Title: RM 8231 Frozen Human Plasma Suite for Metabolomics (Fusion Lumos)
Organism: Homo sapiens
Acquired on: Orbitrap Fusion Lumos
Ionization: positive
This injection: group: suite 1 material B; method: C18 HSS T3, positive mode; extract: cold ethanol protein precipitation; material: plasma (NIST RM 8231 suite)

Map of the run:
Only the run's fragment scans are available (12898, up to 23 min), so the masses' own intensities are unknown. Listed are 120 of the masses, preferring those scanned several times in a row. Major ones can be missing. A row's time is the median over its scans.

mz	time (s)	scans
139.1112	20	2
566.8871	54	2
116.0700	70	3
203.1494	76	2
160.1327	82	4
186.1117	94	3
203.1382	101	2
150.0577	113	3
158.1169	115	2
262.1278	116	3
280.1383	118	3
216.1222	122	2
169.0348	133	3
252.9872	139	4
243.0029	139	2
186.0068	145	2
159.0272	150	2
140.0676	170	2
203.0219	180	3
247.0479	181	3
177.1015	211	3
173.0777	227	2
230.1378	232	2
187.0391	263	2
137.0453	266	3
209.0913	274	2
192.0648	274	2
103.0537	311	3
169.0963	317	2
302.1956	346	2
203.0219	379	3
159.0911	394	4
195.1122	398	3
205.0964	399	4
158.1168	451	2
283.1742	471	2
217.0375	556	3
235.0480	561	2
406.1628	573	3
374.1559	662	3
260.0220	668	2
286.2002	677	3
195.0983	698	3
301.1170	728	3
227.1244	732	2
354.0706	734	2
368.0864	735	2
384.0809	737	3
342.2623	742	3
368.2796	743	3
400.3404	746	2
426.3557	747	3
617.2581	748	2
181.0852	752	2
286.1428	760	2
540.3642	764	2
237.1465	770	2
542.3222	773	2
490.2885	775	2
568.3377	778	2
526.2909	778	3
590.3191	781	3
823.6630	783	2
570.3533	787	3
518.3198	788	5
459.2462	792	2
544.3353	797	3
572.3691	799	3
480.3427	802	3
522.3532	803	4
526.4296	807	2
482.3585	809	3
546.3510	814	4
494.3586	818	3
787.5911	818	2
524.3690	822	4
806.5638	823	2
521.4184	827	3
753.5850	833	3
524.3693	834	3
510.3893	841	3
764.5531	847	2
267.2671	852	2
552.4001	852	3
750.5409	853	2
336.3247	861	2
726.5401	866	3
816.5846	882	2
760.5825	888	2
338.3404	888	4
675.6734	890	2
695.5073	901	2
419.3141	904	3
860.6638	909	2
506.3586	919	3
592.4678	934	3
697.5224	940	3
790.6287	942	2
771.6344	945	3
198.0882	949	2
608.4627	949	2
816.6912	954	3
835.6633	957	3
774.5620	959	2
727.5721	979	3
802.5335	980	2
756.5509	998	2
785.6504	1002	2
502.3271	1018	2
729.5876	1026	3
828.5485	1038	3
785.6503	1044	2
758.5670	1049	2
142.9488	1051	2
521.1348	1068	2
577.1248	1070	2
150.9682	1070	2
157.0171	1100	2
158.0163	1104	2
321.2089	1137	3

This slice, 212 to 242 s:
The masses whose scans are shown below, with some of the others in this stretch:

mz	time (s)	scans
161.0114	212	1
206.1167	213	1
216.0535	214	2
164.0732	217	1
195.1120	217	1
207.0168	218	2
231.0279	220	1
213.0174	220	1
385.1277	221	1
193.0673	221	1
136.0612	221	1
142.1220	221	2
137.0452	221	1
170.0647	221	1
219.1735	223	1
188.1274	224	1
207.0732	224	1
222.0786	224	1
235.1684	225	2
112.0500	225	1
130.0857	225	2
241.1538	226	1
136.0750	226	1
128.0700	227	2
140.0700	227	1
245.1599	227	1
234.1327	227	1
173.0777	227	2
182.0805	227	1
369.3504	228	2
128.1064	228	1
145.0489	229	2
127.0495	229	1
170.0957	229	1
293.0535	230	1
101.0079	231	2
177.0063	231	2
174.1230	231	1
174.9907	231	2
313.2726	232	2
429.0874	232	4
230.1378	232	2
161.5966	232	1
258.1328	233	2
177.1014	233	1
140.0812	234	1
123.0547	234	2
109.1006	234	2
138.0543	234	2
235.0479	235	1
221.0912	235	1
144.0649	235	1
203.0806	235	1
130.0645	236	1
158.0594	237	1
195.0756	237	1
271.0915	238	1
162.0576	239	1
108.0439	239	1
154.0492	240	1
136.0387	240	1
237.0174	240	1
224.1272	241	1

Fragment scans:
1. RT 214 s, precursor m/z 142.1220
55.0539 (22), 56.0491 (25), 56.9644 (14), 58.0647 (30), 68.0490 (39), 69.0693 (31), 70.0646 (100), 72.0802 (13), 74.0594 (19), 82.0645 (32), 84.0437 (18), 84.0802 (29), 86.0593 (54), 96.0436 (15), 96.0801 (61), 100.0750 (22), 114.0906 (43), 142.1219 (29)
Composition C8H16NO+; not identified further.
Fragment ions: m/z 55.0539 C4H7+; m/z 56.0491 C3H6N+; m/z 58.0647 C3H8N+; m/z 68.0490 C4H6N+; m/z 69.0693 C5H9+; m/z 70.0646 C4H8N+; m/z 72.0802 C4H10N+; m/z 74.0594 C3H8NO+; m/z 82.0645 C5H8N+; m/z 84.0437 C4H6NO+; m/z 84.0802 C5H10N+; m/z 86.0593 C4H8NO+; m/z 96.0801 C6H10N+; m/z 100.0750 C5H10NO+; m/z 114.0906 C6H12NO+; m/z 142.1219 C8H16NO+ (precursor)

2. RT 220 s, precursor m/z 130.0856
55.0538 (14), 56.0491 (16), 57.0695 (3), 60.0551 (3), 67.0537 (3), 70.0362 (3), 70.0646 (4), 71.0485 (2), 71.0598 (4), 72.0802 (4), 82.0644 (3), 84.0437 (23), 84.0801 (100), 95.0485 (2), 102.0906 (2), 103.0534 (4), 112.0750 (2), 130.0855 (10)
Composition C6H12NO2+; not identified further.
Fragment ions: m/z 55.0538 C4H7+; m/z 56.0491 C3H6N+; m/z 70.0646 C4H8N+; m/z 72.0802 C4H10N+; m/z 84.0437 C4H6NO+; m/z 84.0801 C5H10N+; m/z 130.0855 C6H12NO2+ (precursor)

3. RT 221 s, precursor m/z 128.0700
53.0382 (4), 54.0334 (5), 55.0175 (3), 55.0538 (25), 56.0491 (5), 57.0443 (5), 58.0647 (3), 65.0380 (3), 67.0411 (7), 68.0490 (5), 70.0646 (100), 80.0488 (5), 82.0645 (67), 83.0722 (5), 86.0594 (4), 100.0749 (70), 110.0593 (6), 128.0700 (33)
Composition C6H10NO2+; not identified further.
Fragment ions: m/z 53.0382 C4H5+; m/z 54.0334 C3H4N+; m/z 55.0538 C4H7+; m/z 56.0491 C3H6N+; m/z 68.0490 C4H6N+; m/z 70.0646 C4H8N+; m/z 80.0488 C5H6N+; m/z 82.0645 C5H8N+; m/z 100.0749 C5H10NO+; m/z 110.0593 C6H8NO+; m/z 128.0700 C6H10NO2+ (precursor)

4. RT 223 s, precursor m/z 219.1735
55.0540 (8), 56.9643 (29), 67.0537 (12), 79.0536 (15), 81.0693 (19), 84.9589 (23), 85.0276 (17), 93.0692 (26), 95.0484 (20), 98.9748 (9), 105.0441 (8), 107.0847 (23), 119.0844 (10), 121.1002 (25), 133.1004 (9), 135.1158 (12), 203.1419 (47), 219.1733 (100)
Composition C15H23O+; not identified further.
Fragment ions: m/z 55.0540 C4H7+; m/z 67.0537 C5H7+; m/z 79.0536 C6H7+; m/z 81.0693 C6H9+; m/z 93.0692 C7H9+; m/z 95.0484 C6H7O+; m/z 107.0847 C8H11+; m/z 119.0844 C9H11+; m/z 121.1002 C9H13+; m/z 133.1004 C10H13+; m/z 135.1158 C10H15+; m/z 203.1419 C14H19O+; m/z 219.1733 C15H23O+ (precursor)
Possible structures for C15H24O2 [M+H-H2O]+ (probability): 3,5-Di-tert-butyl-4-hydroxybenzyl alcohol, CC(C)(C)c1cc(CO)cc(C(C)(C)C)c1O 0.28; something else 0.72

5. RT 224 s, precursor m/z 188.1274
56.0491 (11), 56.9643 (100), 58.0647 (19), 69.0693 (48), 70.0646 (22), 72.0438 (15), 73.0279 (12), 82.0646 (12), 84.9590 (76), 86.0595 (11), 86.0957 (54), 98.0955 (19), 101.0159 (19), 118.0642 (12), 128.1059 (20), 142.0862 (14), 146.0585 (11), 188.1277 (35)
Composition C9H18NO3+; not identified further. Possibly formed in the source.
Fragment ions: m/z 56.0491 C3H6N+; m/z 58.0647 C3H8N+; m/z 69.0693 C5H9+; m/z 70.0646 C4H8N+; m/z 72.0438 C3H6NO+; m/z 73.0279 C3H5O2+; m/z 82.0646 C5H8N+; m/z 86.0595 C4H8NO+; m/z 86.0957 C5H12N+; m/z 98.0955 C6H12N+; m/z 118.0642 C8H8N+; m/z 128.1059 C7H14NO+; m/z 142.0862 C7H12NO2+; m/z 188.1277 C9H18NO3+ (precursor)

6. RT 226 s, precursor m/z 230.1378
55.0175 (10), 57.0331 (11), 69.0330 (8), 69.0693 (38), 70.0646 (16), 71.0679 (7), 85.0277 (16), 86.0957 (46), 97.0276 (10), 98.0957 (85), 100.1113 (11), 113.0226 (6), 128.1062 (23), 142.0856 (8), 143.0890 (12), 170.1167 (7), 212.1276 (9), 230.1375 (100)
Composition C11H20NO4+; not identified further.
Fragment ions: m/z 55.0175 C3H3O+; m/z 57.0331 C3H5O+; m/z 69.0330 C4H5O+; m/z 69.0693 C5H9+; m/z 70.0646 C4H8N+; m/z 85.0277 C4H5O2+; m/z 86.0957 C5H12N+; m/z 97.0276 C5H5O2+; m/z 98.0957 C6H12N+; m/z 100.1113 C6H14N+; m/z 113.0226 C5H5O3+; m/z 128.1062 C7H14NO+; m/z 142.0856 C7H12NO2+; m/z 170.1167 C9H16NO2+; m/z 230.1375 C11H20NO4+ (precursor)

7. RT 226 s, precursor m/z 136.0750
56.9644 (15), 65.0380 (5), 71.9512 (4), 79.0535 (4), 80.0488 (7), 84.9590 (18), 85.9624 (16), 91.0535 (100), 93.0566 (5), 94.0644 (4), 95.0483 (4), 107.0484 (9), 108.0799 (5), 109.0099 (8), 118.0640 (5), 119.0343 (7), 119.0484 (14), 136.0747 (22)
Composition C8H10NO+; not identified further. Class: Phenols. Possibly formed in the source.
Fragment ions: m/z 65.0380 C5H5+; m/z 79.0535 C6H7+; m/z 80.0488 C5H6N+; m/z 91.0535 C7H7+; m/z 94.0644 C6H8N+; m/z 107.0484 C7H7O+; m/z 108.0799 C7H10N+; m/z 118.0640 C8H8N+; m/z 119.0484 C8H7O+; m/z 136.0747 C8H10NO+ (precursor)

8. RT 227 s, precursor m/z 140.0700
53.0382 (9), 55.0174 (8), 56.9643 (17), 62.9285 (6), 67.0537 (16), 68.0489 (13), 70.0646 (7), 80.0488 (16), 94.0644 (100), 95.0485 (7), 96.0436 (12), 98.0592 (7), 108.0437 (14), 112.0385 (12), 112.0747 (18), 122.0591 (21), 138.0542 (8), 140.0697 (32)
Composition C7H10NO2+; not identified further.
Fragment ions: m/z 53.0382 C4H5+; m/z 55.0174 C3H3O+; m/z 67.0537 C5H7+; m/z 68.0489 C4H6N+; m/z 70.0646 C4H8N+; m/z 80.0488 C5H6N+; m/z 94.0644 C6H8N+; m/z 95.0485 C6H7O+; m/z 96.0436 C5H6NO+; m/z 98.0592 C5H8NO+; m/z 108.0437 C6H6NO+; m/z 112.0385 C5H6NO2+; m/z 112.0747 C6H10NO+; m/z 122.0591 C7H8NO+; m/z 140.0697 C7H10NO2+ (precursor)
Possible structures (probability): deferiprone, Cc1c(O)c(=O)ccn1C as [M+H]+ 0.07; 5-(hydroxymethyl)-1-methylpyrrole-2-carbaldehyde, Cn1c(C=O)ccc1CO as [M+H]+ 0.06; 1,4-dimethylpyridin-1-ium-2,3-diol, Cc1cc[n+](C)c(O)c1O as [M+H]+ 0.03; something else 0.84

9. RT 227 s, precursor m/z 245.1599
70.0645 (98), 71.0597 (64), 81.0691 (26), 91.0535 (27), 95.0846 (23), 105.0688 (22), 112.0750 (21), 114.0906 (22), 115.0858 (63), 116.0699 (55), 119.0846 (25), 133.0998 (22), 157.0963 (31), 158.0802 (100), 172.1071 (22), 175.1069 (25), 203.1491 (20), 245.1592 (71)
Likely formula C10H20N4O3 ([M+H]+, ion C10H21N4O3+). Class: Carboxylic acids and derivatives.
Fragment ions: m/z 70.0645 C4H8N+; m/z 71.0597 C3H7N2+; m/z 81.0691 C6H9+; m/z 91.0535 C7H7+; m/z 95.0846 C7H11+; m/z 105.0688 C8H9+; m/z 112.0750 C6H10NO+; m/z 114.0906 C6H12NO+; m/z 115.0858 C5H11N2O+; m/z 116.0699 C5H10NO2+; m/z 157.0963 C7H13N2O2+; m/z 158.0802 C7H12NO3+; m/z 172.1071 C7H14N3O2+; m/z 175.1069 C7H15N2O3+; m/z 203.1491 C8H19N4O2+; m/z 245.1592 C10H21N4O3+ (precursor)
Possible structures for C10H20N4O3 [M+H]+ (probability): CN=C(NC)NCCCC(NC(C)=O)C(=O)O (in silico) 0.21; something else 0.79

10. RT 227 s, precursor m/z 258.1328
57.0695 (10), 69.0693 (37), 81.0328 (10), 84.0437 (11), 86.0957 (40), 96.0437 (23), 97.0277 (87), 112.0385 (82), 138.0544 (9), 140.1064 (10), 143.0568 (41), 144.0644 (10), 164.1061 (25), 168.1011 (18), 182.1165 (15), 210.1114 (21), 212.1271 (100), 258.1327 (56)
Composition C12H20NO5+; not identified further. Class: Carboxylic acids and derivatives.
Fragment ions: m/z 57.0695 C4H9+; m/z 69.0693 C5H9+; m/z 81.0328 C5H5O+; m/z 84.0437 C4H6NO+; m/z 86.0957 C5H12N+; m/z 96.0437 C5H6NO+; m/z 97.0277 C5H5O2+; m/z 112.0385 C5H6NO2+; m/z 138.0544 C7H8NO2+; m/z 140.1064 C8H14NO+; m/z 144.0644 C6H10NO3+; m/z 164.1061 C10H14NO+; m/z 168.1011 C9H14NO2+; m/z 182.1165 C10H16NO2+; m/z 210.1114 C11H16NO3+; m/z 212.1271 C11H18NO3+; m/z 258.1327 C12H20NO5+ (precursor)

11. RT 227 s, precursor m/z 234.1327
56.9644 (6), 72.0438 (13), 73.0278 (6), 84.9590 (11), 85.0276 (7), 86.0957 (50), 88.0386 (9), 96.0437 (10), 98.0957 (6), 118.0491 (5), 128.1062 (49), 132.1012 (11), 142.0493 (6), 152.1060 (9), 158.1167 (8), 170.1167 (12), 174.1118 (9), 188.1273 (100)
Likely formula C10H19NO5 ([M+H]+, ion C10H20NO5+). Class: Carboxylic acids and derivatives.
Fragment ions: m/z 72.0438 C3H6NO+; m/z 73.0278 C3H5O2+; m/z 85.0276 C4H5O2+; m/z 86.0957 C5H12N+; m/z 88.0386 C3H6NO2+; m/z 96.0437 C5H6NO+; m/z 98.0957 C6H12N+; m/z 118.0491 C4H8NO3+; m/z 128.1062 C7H14NO+; m/z 132.1012 C6H14NO2+; m/z 152.1060 C9H14NO+; m/z 158.1167 C8H16NO2+; m/z 170.1167 C9H16NO2+; m/z 174.1118 C8H16NO3+; m/z 188.1273 C9H18NO3+
Possible structures for C10H19NO5 [M+H]+ (probability): CC(C)CC(NCC(O)CC(=O)O)C(=O)O (in silico) 0.16; CC(C)CC(NCCC(O)C(=O)O)C(=O)O 0.11; something else 0.73

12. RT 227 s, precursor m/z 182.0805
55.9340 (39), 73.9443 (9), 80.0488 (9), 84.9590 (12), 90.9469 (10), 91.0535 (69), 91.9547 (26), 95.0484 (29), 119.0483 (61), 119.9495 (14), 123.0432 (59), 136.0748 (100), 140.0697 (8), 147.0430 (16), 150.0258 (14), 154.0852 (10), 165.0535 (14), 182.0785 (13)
Formula C9H11NO3, ion [M+H]+. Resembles Tyrosine (c1cc(CC(N)C(=O)O)ccc1O) but not peak for peak; possibly an isomer. Compound class: Organic acids and derivatives > Carboxylic acids and derivatives.
Fragment ions: m/z 91.0535 C7H7+; m/z 95.0484 C6H7O+; m/z 119.0483 C8H7O+; m/z 123.0432 C7H7O2+; m/z 136.0748 C8H10NO+; m/z 147.0430 C9H7O2+; m/z 165.0535 C9H9O3+; m/z 182.0785 C9H12NO3+ (precursor)

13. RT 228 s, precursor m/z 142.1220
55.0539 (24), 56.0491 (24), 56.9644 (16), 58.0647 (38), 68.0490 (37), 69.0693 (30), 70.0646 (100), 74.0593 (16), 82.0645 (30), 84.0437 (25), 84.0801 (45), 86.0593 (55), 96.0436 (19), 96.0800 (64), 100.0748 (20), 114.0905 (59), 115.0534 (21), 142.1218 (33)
Composition C8H16NO+; not identified further.
Fragment ions: m/z 55.0539 C4H7+; m/z 56.0491 C3H6N+; m/z 58.0647 C3H8N+; m/z 68.0490 C4H6N+; m/z 69.0693 C5H9+; m/z 70.0646 C4H8N+; m/z 74.0593 C3H8NO+; m/z 82.0645 C5H8N+; m/z 84.0437 C4H6NO+; m/z 84.0801 C5H10N+; m/z 86.0593 C4H8NO+; m/z 96.0800 C6H10N+; m/z 100.0748 C5H10NO+; m/z 114.0905 C6H12NO+; m/z 142.1218 C8H16NO+ (precursor)

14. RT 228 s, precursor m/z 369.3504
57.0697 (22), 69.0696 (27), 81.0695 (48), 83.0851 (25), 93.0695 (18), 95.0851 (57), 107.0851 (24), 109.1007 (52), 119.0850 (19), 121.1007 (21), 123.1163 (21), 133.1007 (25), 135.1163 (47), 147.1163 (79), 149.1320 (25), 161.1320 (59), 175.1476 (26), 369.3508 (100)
Composition C27H45+; not identified further. Class: Steroids and steroid derivatives.
Fragment ions: m/z 57.0697 C4H9+; m/z 69.0696 C5H9+; m/z 81.0695 C6H9+; m/z 83.0851 C6H11+; m/z 93.0695 C7H9+; m/z 95.0851 C7H11+; m/z 107.0851 C8H11+; m/z 109.1007 C8H13+; m/z 119.0850 C9H11+; m/z 121.1007 C9H13+; m/z 123.1163 C9H15+; m/z 133.1007 C10H13+; m/z 135.1163 C10H15+; m/z 147.1163 C11H15+; m/z 149.1320 C11H17+; m/z 161.1320 C12H17+; m/z 175.1476 C13H19+; m/z 369.3508 C27H45+ (precursor)
Possible structures (probability): Cholestan-3-One, CC(C)CCCC(C)C1CCC2C3CCC4CC(=O)CCC4(C)C3CCC12C as [M+H-H2O]+ 0.18; 5-beta-cholestan-3-beta,6-beta-diol, CC(C)CCCC(C)C1CCC2C3CC(O)C4CC(O)CCC4(C)C3CCC12C as [M+H-2H2O]+ 0.07; 5beta-cholestane-3alpha,7alpha-diol, CC(C)CCCC(C)C1CCC2C3C(O)CC4CC(O)CCC4(C)C3CCC12C as [M+H-2H2O]+ 0.06; 5alpha-Hydroxycholesterol, CC(C)CCCC(C)C1CCC2C3CCC4(O)CC(O)CCC4(C)C3CCC12C as [M+H-2H2O]+ 0.06; CC(C)CCCC(C)C1CCC2C3CCC4CC(O)CC(O)C4(C)C3CCC12C as [M+H-2H2O]+ 0.05; something else 0.58

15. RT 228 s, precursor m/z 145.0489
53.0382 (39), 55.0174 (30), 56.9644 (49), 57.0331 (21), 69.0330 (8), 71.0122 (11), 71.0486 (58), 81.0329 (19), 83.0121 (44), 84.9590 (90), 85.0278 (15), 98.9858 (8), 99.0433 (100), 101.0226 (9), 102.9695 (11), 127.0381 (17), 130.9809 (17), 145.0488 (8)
Composition C6H9O4+; not identified further.
Fragment ions: m/z 53.0382 C4H5+; m/z 55.0174 C3H3O+; m/z 57.0331 C3H5O+; m/z 69.0330 C4H5O+; m/z 71.0122 C3H3O2+; m/z 71.0486 C4H7O+; m/z 81.0329 C5H5O+; m/z 83.0121 C4H3O2+; m/z 85.0278 C4H5O2+; m/z 99.0433 C5H7O2+; m/z 101.0226 C4H5O3+; m/z 127.0381 C6H7O3+; m/z 145.0488 C6H9O4+ (precursor)

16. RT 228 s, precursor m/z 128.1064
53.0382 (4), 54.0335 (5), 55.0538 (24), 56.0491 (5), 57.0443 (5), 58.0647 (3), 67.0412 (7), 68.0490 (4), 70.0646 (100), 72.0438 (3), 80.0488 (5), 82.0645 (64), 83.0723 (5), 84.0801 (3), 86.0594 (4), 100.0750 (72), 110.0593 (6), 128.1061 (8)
Composition C7H14NO+; not identified further.
Fragment ions: m/z 54.0335 C3H4N+; m/z 55.0538 C4H7+; m/z 56.0491 C3H6N+; m/z 68.0490 C4H6N+; m/z 70.0646 C4H8N+; m/z 80.0488 C5H6N+; m/z 82.0645 C5H8N+; m/z 86.0594 C4H8NO+; m/z 100.0750 C5H10NO+; m/z 128.1061 C7H14NO+ (precursor)

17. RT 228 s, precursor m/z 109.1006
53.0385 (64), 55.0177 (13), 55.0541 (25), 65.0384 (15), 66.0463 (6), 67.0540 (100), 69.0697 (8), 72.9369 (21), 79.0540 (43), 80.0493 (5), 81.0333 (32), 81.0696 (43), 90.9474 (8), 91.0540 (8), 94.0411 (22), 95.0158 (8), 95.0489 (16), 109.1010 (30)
Composition C8H13+; not identified further.
Fragment ions: m/z 53.0385 C4H5+; m/z 55.0541 C4H7+; m/z 65.0384 C5H5+; m/z 67.0540 C5H7+; m/z 69.0697 C5H9+; m/z 79.0540 C6H7+; m/z 81.0696 C6H9+; m/z 109.1010 C8H13+ (precursor)

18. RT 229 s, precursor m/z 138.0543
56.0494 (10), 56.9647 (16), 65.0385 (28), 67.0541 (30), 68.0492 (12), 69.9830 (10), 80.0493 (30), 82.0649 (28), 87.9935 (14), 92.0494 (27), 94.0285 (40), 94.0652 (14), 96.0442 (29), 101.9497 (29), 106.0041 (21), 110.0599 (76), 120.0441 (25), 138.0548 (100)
Composition C7H8NO2+; not identified further.
Fragment ions: m/z 56.0494 C3H6N+; m/z 65.0385 C5H5+; m/z 67.0541 C5H7+; m/z 68.0492 C4H6N+; m/z 80.0493 C5H6N+; m/z 82.0649 C5H8N+; m/z 92.0494 C6H6N+; m/z 94.0285 C5H4NO+; m/z 94.0652 C6H8N+; m/z 96.0442 C5H6NO+; m/z 110.0599 C6H8NO+; m/z 120.0441 C7H6NO+; m/z 138.0548 C7H8NO2+ (precursor)

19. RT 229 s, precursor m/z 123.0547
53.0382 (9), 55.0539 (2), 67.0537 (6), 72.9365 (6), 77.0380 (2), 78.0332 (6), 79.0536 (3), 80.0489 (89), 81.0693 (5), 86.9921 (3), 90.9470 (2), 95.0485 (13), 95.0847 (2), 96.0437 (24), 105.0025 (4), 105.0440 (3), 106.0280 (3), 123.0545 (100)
[M+H]+ of C6H6N2O. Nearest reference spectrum Nicotinamide, NC(=O)c1cccnc1; the fit is partial, so an isomer is as likely. The isomer Isonicotinamide (NC(=O)c1ccncc1) fits about as well. Compound class: Organoheterocyclic compounds / Pyridines and derivatives.
Fragment ions: m/z 53.0382 C4H5+; m/z 78.0332 C5H4N+; m/z 80.0489 C5H6N+; m/z 96.0437 C5H6NO+; m/z 105.0440 C6H5N2+; m/z 106.0280 C6H4NO+; m/z 123.0545 C6H7N2O+ (precursor)

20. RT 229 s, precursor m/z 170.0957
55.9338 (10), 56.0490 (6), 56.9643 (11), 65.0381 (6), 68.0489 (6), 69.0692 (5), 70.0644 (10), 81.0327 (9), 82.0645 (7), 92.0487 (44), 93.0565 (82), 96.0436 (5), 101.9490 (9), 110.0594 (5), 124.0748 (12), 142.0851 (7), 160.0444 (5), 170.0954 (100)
Composition C12H12N+; not identified further. Class: Benzene and substituted derivatives.
Fragment ions: m/z 56.0490 C3H6N+; m/z 65.0381 C5H5+; m/z 68.0489 C4H6N+; m/z 70.0644 C4H8N+; m/z 82.0645 C5H8N+; m/z 92.0487 C6H6N+; m/z 93.0565 C6H7N+•; m/z 170.0954 C12H12N+ (precursor)

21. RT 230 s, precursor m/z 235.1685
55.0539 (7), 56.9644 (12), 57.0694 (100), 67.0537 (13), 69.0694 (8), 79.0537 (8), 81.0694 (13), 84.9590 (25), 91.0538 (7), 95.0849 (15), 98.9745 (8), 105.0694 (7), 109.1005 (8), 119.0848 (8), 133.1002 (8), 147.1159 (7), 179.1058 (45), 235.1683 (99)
Composition C15H23O2+; not identified further. Possibly formed in the source.
Fragment ions: m/z 55.0539 C4H7+; m/z 57.0694 C4H9+; m/z 67.0537 C5H7+; m/z 69.0694 C5H9+; m/z 79.0537 C6H7+; m/z 81.0694 C6H9+; m/z 91.0538 C7H7+; m/z 95.0849 C7H11+; m/z 105.0694 C8H9+; m/z 109.1005 C8H13+; m/z 119.0848 C9H11+; m/z 133.1002 C10H13+; m/z 147.1159 C11H15+; m/z 179.1058 C11H15O2+; m/z 235.1683 C15H23O2+ (precursor)

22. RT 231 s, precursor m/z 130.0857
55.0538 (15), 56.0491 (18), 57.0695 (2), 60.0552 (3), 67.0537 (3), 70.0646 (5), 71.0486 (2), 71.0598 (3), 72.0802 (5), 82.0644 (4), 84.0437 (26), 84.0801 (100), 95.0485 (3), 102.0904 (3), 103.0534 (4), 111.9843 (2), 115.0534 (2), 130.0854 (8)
Composition C6H12NO2+; not identified further.
Fragment ions: m/z 55.0538 C4H7+; m/z 56.0491 C3H6N+; m/z 70.0646 C4H8N+; m/z 72.0802 C4H10N+; m/z 84.0437 C4H6NO+; m/z 84.0801 C5H10N+; m/z 130.0854 C6H12NO2+ (precursor)

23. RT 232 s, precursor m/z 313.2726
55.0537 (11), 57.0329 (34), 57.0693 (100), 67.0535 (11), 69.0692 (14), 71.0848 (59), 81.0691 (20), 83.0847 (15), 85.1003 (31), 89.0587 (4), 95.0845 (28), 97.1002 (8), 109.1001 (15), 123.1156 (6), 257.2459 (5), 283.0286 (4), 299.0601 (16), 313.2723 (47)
Lipid MG 16:0 (C19H38O4, [M+H-H2O]+); chains and positions are not fixed.
Fragment ions: m/z 55.0537 C4H7+; m/z 57.0329 C3H5O+; m/z 57.0693 C4H9+; m/z 67.0535 C5H7+; m/z 69.0692 C5H9+; m/z 71.0848 C5H11+; m/z 81.0691 C6H9+; m/z 83.0847 C6H11+; m/z 85.1003 C6H13+; m/z 95.0845 C7H11+; m/z 97.1002 C7H13+; m/z 109.1001 C8H13+; m/z 123.1156 C9H15+; m/z 257.2459 C16H33O2+; m/z 313.2723 C19H37O3+ (precursor)

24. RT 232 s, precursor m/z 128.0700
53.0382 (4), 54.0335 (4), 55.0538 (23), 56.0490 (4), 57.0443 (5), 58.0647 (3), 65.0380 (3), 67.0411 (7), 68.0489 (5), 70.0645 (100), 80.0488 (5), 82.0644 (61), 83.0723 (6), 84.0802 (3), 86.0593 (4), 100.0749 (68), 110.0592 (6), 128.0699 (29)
Composition C6H10NO2+; not identified further.
Fragment ions: m/z 53.0382 C4H5+; m/z 55.0538 C4H7+; m/z 68.0489 C4H6N+; m/z 70.0645 C4H8N+; m/z 80.0488 C5H6N+; m/z 82.0644 C5H8N+; m/z 100.0749 C5H10NO+; m/z 110.0592 C6H8NO+; m/z 128.0699 C6H10NO2+ (precursor)

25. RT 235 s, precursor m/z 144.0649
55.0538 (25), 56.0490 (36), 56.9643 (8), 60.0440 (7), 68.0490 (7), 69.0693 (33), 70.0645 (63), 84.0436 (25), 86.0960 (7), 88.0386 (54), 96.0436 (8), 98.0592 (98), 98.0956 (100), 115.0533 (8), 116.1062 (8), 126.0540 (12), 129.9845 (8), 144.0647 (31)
Composition C6H10NO3+; not identified further.
Fragment ions: m/z 55.0538 C4H7+; m/z 56.0490 C3H6N+; m/z 60.0440 C2H6NO+; m/z 68.0490 C4H6N+; m/z 69.0693 C5H9+; m/z 70.0645 C4H8N+; m/z 84.0436 C4H6NO+; m/z 88.0386 C3H6NO2+; m/z 96.0436 C5H6NO+; m/z 98.0592 C5H8NO+; m/z 126.0540 C6H8NO2+; m/z 144.0647 C6H10NO3+ (precursor)

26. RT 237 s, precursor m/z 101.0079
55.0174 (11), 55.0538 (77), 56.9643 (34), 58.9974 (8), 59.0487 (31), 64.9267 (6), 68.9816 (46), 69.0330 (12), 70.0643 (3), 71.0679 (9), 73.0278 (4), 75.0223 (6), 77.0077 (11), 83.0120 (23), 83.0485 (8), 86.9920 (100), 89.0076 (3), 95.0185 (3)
Likely magnesium adduct ion: MgC2H5O3+. A better scan would help confirm this.

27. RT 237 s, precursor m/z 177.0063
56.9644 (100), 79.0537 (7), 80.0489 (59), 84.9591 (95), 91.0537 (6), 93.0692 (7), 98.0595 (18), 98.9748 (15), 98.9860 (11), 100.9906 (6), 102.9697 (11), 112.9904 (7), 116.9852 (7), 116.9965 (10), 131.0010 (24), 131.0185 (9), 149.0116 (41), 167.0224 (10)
Likely calcium adduct ion: CaC4H9O5+.

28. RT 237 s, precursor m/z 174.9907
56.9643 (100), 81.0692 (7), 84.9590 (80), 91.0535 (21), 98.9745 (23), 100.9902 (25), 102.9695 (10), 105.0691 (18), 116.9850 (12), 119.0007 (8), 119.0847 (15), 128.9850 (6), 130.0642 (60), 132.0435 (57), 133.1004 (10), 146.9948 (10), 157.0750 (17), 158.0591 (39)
Mass differences fit C2H2O3 to 100.9902.

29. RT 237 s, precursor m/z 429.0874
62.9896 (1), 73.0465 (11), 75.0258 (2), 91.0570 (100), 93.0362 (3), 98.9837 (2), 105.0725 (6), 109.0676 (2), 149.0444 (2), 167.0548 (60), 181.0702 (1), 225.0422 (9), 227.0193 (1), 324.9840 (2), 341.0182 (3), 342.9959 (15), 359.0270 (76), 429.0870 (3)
Likely siloxane background ion.

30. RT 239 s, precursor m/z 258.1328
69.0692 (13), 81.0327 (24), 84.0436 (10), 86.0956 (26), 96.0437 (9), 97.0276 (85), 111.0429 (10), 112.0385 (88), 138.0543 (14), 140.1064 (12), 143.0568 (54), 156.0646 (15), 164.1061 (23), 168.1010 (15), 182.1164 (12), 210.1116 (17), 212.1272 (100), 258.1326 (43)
Composition C12H20NO5+; not identified further. Class: Carboxylic acids and derivatives.
Fragment ions: m/z 69.0692 C5H9+; m/z 81.0327 C5H5O+; m/z 84.0436 C4H6NO+; m/z 86.0956 C5H12N+; m/z 96.0437 C5H6NO+; m/z 97.0276 C5H5O2+; m/z 111.0429 C6H7O2+; m/z 112.0385 C5H6NO2+; m/z 138.0543 C7H8NO2+; m/z 140.1064 C8H14NO+; m/z 156.0646 C7H10NO3+; m/z 164.1061 C10H14NO+; m/z 168.1010 C9H14NO2+; m/z 182.1164 C10H16NO2+; m/z 210.1116 C11H16NO3+; m/z 212.1272 C11H18NO3+; m/z 258.1326 C12H20NO5+ (precursor)

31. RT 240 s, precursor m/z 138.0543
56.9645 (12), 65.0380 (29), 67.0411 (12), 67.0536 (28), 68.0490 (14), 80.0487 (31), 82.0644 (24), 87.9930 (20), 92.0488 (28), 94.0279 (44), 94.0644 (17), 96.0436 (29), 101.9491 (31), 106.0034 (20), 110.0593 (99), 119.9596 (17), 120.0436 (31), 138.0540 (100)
[M+H-H2O]+ of C7H9NO3; a weak lead is 1-(2-hydroxyethyl)pyrrole-2-carboxylic acid, O=C(O)c1cccn1CCO or something close to it.
Fragment ions: m/z 65.0380 C5H5+; m/z 67.0536 C5H7+; m/z 68.0490 C4H6N+; m/z 80.0487 C5H6N+; m/z 82.0644 C5H8N+; m/z 92.0488 C6H6N+; m/z 94.0279 C5H4NO+; m/z 94.0644 C6H8N+; m/z 96.0436 C5H6NO+; m/z 110.0593 C6H8NO+; m/z 120.0436 C7H6NO+; m/z 138.0540 C7H8NO2+ (precursor)
Possible structures (probability): 1-(2-hydroxyethyl)pyrrole-2-carboxylic acid, O=C(O)c1cccn1CCO as [M+H-H2O]+ 0.27; 4,5-dihydro-1H-pyrano[3,4-b]pyrrol-7-one, O=C1OCCc2cc[nH]c21 as [M+H]+ 0.03; something else 0.70

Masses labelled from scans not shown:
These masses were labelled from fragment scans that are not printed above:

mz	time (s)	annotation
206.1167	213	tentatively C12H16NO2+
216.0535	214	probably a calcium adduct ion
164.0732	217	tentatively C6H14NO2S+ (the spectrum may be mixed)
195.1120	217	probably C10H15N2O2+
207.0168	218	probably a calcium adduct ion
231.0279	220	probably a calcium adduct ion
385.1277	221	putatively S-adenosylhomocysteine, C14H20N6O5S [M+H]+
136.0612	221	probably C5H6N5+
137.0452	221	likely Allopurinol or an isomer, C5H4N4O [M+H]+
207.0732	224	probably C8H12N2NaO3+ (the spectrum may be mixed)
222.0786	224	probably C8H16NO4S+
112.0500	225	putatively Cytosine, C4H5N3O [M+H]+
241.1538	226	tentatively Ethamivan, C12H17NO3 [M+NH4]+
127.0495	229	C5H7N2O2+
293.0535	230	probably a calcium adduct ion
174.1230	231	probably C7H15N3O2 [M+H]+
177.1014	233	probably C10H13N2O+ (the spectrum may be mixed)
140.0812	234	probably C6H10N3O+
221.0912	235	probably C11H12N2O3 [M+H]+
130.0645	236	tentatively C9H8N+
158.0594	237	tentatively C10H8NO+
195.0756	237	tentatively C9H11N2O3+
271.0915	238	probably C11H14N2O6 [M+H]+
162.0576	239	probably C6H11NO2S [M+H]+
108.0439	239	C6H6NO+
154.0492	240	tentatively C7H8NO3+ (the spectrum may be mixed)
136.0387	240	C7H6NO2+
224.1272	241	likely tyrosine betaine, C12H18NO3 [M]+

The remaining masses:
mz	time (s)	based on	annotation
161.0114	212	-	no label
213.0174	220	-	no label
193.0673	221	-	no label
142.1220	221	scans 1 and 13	C8H16NO+
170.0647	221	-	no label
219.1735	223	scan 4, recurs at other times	C15H23O+ (perhaps background, or a peak's tail)
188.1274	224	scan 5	C9H18NO3+
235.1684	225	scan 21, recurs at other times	C15H23O2+ (perhaps background, or a peak's tail)
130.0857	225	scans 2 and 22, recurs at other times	C6H12NO2+ (perhaps background, or a peak's tail)
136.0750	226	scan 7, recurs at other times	C8H10NO+ (perhaps background, or a peak's tail)
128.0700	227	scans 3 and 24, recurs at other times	C6H10NO2+ (perhaps background, or a peak's tail)
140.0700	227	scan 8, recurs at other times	C7H10NO2+ (perhaps background, or a peak's tail)
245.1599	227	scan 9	probably C10H20N4O3 [M+H]+
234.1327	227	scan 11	probably C10H19NO5 [M+H]+
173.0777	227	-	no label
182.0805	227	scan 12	tentatively Tyrosine or an isomer, C9H11NO3 [M+H]+
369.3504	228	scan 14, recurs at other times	C27H45+ (perhaps background, or a peak's tail)
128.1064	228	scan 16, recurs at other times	C7H14NO+ (perhaps background, or a peak's tail)
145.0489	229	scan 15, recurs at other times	C6H9O4+ (perhaps background, or a peak's tail)
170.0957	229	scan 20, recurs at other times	C12H12N+ (perhaps background, or a peak's tail)
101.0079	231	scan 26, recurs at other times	probably a magnesium adduct ion (perhaps background, or a peak's tail)
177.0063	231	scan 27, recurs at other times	probably a calcium adduct ion (perhaps background, or a peak's tail)
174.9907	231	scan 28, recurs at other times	no label (perhaps background, or a peak's tail)
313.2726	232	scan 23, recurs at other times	MG 16:0, C19H38O4 [M+H-H2O]+ (perhaps background, or a peak's tail)
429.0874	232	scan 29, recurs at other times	probably a siloxane background ion (perhaps background, or a peak's tail)
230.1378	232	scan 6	C11H20NO4+
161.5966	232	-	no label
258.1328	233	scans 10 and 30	C12H20NO5+
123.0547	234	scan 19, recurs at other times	tentatively Nicotinamide or an isomer, C6H6N2O [M+H]+ (perhaps background, or a peak's tail)
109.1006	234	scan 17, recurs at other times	C8H13+ (perhaps background, or a peak's tail)
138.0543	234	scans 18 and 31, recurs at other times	tentatively 1-(2-hydroxyethyl)pyrrole-2-carboxylic acid or an isomer, C7H9NO3 [M+H-H2O]+ (perhaps background, or a peak's tail)
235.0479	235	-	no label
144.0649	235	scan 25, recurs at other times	C6H10NO3+ (perhaps background, or a peak's tail)
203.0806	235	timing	probably [M+H-H2O]+ of the molecule that gives 221.0912 (C11H12N2O3)
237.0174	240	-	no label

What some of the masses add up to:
- At 235 s, 2 masses probably come from one molecule, C11H12N2O3: 221.0912 [M+H]+ and 203.0806 [M+H-H2O]+.